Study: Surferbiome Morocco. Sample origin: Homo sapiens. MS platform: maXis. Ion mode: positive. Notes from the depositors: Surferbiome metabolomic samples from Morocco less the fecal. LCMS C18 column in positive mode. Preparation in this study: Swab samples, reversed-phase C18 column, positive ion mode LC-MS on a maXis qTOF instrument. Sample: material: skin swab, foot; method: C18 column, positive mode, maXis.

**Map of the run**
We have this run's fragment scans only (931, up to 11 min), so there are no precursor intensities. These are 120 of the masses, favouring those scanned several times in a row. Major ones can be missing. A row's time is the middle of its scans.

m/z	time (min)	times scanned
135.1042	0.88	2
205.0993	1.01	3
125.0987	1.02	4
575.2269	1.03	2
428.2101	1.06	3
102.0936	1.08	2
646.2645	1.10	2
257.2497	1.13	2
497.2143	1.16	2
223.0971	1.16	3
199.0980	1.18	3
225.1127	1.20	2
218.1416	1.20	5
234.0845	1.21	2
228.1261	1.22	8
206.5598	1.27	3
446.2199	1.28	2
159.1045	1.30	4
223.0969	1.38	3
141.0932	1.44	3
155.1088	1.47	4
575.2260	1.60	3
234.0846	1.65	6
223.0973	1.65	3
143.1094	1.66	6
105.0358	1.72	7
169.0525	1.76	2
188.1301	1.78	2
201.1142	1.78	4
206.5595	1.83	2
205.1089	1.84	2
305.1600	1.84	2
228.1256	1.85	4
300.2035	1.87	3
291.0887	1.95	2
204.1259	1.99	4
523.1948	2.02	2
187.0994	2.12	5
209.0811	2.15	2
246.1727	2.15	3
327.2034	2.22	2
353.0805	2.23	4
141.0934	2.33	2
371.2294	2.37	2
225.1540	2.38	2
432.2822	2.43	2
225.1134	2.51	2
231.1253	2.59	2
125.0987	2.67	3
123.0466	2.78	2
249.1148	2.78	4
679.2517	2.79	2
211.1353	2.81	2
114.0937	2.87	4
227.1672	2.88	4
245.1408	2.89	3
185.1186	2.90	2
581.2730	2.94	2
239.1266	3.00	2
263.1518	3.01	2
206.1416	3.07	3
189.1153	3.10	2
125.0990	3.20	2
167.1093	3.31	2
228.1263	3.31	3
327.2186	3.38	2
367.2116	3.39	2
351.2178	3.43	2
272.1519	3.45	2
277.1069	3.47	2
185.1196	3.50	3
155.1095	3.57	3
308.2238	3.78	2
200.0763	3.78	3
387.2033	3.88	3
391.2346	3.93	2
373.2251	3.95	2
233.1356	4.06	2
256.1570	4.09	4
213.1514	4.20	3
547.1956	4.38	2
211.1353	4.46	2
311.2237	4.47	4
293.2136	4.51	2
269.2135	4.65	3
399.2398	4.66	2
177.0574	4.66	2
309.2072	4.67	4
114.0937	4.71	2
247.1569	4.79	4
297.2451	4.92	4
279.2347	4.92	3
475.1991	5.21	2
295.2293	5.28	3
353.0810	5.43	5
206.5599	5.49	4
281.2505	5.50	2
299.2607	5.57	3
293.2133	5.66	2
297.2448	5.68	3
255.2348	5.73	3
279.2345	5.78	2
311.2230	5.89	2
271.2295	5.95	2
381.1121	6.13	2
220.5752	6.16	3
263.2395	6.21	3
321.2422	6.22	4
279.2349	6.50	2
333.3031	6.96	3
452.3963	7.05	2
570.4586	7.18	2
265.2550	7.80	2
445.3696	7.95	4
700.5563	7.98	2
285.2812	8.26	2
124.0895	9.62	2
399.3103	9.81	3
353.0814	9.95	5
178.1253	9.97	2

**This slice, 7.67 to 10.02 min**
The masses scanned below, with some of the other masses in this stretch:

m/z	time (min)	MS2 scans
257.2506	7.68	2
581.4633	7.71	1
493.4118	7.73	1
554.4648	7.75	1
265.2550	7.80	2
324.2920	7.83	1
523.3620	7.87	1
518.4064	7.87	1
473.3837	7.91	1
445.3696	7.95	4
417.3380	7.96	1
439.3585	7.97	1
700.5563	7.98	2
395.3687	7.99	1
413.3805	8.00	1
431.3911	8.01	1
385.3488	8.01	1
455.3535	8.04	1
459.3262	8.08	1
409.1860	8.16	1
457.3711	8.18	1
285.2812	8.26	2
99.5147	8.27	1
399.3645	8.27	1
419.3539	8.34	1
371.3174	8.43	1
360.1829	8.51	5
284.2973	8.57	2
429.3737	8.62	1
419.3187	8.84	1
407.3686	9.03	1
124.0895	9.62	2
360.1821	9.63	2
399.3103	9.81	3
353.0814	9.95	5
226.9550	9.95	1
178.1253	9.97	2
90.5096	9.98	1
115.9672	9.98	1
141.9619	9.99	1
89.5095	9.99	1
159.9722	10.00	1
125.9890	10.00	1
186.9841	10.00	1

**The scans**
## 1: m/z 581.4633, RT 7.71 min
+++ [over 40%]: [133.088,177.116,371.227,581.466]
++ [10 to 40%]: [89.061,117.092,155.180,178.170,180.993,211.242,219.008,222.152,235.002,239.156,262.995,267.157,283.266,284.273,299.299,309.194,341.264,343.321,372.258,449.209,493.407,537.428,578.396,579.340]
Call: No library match. No formula scored well. Low-mass fragments fit 155.180 C11H23+, 89.061 C4H9O2+.

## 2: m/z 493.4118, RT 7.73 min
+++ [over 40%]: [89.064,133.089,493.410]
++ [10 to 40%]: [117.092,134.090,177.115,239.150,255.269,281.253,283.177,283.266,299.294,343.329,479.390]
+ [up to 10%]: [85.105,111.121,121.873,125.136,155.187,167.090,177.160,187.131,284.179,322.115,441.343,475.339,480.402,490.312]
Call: Tentative composition C27H57O7+. This ion alone may not settle the call.

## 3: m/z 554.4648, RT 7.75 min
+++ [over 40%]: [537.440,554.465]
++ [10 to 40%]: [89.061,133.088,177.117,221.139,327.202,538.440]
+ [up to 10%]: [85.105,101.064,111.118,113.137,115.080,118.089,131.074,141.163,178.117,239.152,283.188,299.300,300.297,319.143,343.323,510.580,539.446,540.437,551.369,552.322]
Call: Ion formula C29H64NO8+; adduct and structure open. Confidence 0.99. Class: Organooxygen compounds.
Annotated peaks:
  111.118 = C8H15+
  239.152 = C10H23O6+
  299.300 = C19H39O2+
  327.202 = C14H31O8+
  537.440 = C29H61O8+ loss of NH3
  538.440 = C28H60NO8+ loss of CH4
  554.465 = C29H64NO8+ (precursor)

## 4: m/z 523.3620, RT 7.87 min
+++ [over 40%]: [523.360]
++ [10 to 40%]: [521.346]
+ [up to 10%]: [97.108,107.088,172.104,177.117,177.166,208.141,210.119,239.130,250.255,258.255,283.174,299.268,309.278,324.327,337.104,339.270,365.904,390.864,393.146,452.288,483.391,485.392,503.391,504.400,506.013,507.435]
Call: Ion formula C28H52NaO7+; adduct and structure open. This ion alone may not settle the call.

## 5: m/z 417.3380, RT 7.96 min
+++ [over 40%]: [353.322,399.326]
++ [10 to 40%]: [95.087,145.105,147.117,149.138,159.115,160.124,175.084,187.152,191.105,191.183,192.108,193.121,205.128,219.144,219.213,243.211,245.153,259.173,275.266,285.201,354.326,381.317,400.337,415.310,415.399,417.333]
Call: Ion formula C27H45O3+; adduct and structure open.

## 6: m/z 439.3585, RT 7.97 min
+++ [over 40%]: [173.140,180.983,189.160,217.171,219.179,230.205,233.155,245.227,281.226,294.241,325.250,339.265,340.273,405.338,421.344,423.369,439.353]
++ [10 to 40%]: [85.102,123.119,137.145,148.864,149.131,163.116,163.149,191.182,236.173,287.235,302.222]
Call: Tentative composition C30H47O2+. A better scan would help confirm this.

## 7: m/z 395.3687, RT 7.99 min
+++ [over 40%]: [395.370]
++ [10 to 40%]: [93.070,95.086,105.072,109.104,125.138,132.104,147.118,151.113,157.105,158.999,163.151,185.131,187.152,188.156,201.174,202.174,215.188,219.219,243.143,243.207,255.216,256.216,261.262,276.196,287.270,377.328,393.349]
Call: Tentative composition C29H47+. This ion alone may not settle the call. Much of the strong signal is not assigned to this ion.

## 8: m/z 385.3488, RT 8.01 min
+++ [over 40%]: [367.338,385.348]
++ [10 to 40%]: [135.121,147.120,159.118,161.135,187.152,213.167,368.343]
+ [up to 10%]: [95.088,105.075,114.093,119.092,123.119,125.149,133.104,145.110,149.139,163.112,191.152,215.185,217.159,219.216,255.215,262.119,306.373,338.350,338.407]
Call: Ion formula C27H45O+; adduct and structure open. Confidence 0.99. Class: Steroids and steroid derivatives.
Annotated peaks:
  95.088 = C7H11+
  123.119 = C9H15+
  133.104 = C10H13+
  159.118 = C12H15+
  161.135 = C12H17+
  163.112 = C11H15O+
  213.167 = C16H21+
  217.159 = C15H21O+
  255.215 = C19H27+
  367.338 = C27H43+ loss of H2O
  385.348 = C27H45O+ (precursor)
Chance of each structure for C27H44O [M+H]+:
  0.07 Vitamin D3, C=C1CCC(O)CC1=CC=C1CCCC2(C)C1CCC2C(C)CCCC(C)C
  0.04 Previtamin D3, CC1=C(C=CC2=CCCC3(C)C2CCC3C(C)CCCC(C)C)CC(O)CC1
  0.89 other

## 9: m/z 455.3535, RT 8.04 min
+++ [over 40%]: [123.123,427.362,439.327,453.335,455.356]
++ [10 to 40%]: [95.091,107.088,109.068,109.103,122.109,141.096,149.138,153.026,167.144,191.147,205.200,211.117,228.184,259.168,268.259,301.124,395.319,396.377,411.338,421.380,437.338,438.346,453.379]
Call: Tentative composition C30H47O3+. A better scan would help confirm this. Much of the strong signal is not assigned to this ion.

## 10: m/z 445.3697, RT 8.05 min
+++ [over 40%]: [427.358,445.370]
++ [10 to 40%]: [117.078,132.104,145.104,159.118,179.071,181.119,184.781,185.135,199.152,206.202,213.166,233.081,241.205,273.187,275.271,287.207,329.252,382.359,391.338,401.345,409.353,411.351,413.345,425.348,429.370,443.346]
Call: Ion formula C29H49O3+; adduct and structure open. Confidence 0.90.
Annotated peaks:
  145.104 = C11H13+
  159.118 = C12H15+
  179.071 = C10H11O3+
  185.135 = C14H17+
  199.152 = C15H19+
  213.166 = C16H21+
  273.187 = C18H25O2+
  329.252 = C22H33O2+
  391.338 = C29H43+ loss of 3 H2O
  401.345 = C27H45O2+ loss of C2H4O
  409.353 = C29H45O+ loss of 2 H2O
  413.345 = C28H45O2+ loss of CH4O
  427.358 = C29H47O2+ loss of H2O
  445.370 = C29H49O3+ (precursor)
Chance of each structure for C29H48O3 [M+H]+:
  0.07 23-methylergosta-7, 22-diene-3beta, 5alpha, 6beta-triol, CC(=CC(C)C1CCC2C3=CC(O)C4(O)CC(O)CCC4(C)C3CCC21C)C(C)C(C)C
  0.04 24-ethylcholesta-7,22E-diene-3beta,5alpha,6beta-triol, CCC(C=CC(C)C1CCC2C3=CC(O)C4(O)CC(O)CCC4(C)C3CCC21C)C(C)C
  0.89 other

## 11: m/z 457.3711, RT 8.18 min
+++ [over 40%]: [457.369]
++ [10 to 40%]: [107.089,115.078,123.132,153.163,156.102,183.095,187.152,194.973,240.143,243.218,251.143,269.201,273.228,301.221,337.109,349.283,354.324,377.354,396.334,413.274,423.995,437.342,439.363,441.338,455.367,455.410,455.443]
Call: Tentative composition C30H49O3+. Much of the strong signal is not assigned to this ion.

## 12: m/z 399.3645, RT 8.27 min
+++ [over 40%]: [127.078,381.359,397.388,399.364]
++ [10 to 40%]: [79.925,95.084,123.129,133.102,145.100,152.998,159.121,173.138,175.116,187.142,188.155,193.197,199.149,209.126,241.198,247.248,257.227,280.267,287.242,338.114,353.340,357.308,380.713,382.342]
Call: Tentative composition C28H47O+. A better scan would help confirm this.

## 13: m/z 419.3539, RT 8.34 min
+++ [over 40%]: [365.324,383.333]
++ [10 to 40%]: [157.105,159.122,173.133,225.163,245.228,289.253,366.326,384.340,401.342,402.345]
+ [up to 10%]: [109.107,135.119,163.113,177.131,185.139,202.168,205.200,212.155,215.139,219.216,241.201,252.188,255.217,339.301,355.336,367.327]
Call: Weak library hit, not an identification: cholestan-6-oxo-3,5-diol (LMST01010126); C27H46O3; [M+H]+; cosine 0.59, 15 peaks. Candidate ion formulas, none certain: C27H47O3+ 0.89. Under C27H47O3+: fragments: 401.342 C27H45O2+, 383.333 C27H43O+, 365.324 C27H41+, 355.336 C26H43+, 289.253 C20H33O+, 245.228 C18H29+, 173.133 C13H17+, 163.113 C11H15O+, 135.119 C10H15+. Precursor loses H2O to 401.342, 2 H2O to 383.333, 3 H2O to 365.324.

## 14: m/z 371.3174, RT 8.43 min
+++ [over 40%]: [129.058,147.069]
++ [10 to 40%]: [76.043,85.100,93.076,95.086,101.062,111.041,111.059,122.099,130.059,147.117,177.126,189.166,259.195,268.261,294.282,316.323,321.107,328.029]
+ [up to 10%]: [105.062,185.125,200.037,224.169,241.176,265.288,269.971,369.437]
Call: Tentative composition C22H43O4+. Much of the strong signal is not assigned to this ion.

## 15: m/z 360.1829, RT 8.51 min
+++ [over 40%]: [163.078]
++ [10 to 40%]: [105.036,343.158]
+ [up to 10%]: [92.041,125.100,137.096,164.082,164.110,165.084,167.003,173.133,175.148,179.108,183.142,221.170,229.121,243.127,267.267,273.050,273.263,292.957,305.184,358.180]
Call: Ion formula C20H26NO5+; adduct and structure open. Confidence 0.91.
Annotated peaks:
  105.036 = C7H5O+
  137.096 = C9H13O+
  163.078 = C10H11O2+
  164.110 = C10H14NO+
  173.133 = C13H17+
  179.108 = C11H15O2+
  343.158 = C20H23O5+ loss of NH3

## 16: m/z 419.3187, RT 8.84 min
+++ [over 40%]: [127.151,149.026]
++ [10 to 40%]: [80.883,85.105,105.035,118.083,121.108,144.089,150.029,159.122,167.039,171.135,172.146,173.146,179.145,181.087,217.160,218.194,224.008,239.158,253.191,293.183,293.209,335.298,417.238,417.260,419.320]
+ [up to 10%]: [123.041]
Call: Tentative composition C26H43O4+. Much of the strong signal is not assigned to this ion.

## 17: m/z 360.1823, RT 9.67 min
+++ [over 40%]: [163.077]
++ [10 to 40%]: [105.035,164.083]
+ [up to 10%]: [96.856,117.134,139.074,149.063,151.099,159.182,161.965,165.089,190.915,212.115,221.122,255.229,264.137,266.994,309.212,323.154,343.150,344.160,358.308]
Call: Ion formula C20H26NO5+; adduct and structure open. Confidence 0.95. Class: Benzene and substituted derivatives.
Annotated peaks:
  105.035 = C7H5O+
  151.099 = C6H15O4+
  163.077 = C10H11O2+

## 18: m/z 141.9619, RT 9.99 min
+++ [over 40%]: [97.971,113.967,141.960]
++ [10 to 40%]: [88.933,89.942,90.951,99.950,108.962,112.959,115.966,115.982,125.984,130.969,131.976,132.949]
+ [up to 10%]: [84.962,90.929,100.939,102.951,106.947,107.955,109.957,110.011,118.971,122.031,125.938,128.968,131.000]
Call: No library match. No formula scored well. Precursor loses CO to 113.967, CO2 to 97.971.

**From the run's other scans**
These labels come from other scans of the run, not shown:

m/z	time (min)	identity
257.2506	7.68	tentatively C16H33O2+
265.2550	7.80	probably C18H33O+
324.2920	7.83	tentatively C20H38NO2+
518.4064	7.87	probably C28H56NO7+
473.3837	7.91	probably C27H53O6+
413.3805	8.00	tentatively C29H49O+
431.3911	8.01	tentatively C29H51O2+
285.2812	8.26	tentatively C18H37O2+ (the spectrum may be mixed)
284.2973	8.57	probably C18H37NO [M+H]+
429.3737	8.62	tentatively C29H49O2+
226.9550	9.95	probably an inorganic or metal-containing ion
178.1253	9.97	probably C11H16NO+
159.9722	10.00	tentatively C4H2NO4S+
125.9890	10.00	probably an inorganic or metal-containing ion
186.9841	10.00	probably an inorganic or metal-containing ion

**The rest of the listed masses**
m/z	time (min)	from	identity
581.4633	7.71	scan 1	unlabelled
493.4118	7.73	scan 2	tentatively C27H57O7+
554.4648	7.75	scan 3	C29H64NO8+
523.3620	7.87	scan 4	probably C28H52NaO7+
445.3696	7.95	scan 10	C29H49O3+
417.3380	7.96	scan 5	probably C27H45O3+
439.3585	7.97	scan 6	tentatively C30H47O2+
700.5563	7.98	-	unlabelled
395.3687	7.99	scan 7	tentatively C29H47+ (the spectrum may be mixed)
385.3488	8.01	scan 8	C27H45O+
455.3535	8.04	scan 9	tentatively C30H47O3+ (the spectrum may be mixed)
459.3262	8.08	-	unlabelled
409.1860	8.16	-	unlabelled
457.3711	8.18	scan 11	tentatively C30H49O3+ (the spectrum may be mixed)
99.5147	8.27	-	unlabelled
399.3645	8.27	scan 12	tentatively C28H47O+
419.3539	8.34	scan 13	unlabelled
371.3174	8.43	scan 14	tentatively C22H43O4+ (the spectrum may be mixed)
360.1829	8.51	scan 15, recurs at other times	C20H26NO5+ (perhaps background, or a peak's tail)
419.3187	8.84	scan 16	tentatively C26H43O4+ (the spectrum may be mixed)
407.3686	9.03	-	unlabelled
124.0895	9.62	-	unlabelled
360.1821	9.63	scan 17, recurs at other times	C20H26NO5+ (perhaps background, or a peak's tail)
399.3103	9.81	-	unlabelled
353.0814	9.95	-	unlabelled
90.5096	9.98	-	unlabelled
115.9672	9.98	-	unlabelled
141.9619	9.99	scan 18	unlabelled
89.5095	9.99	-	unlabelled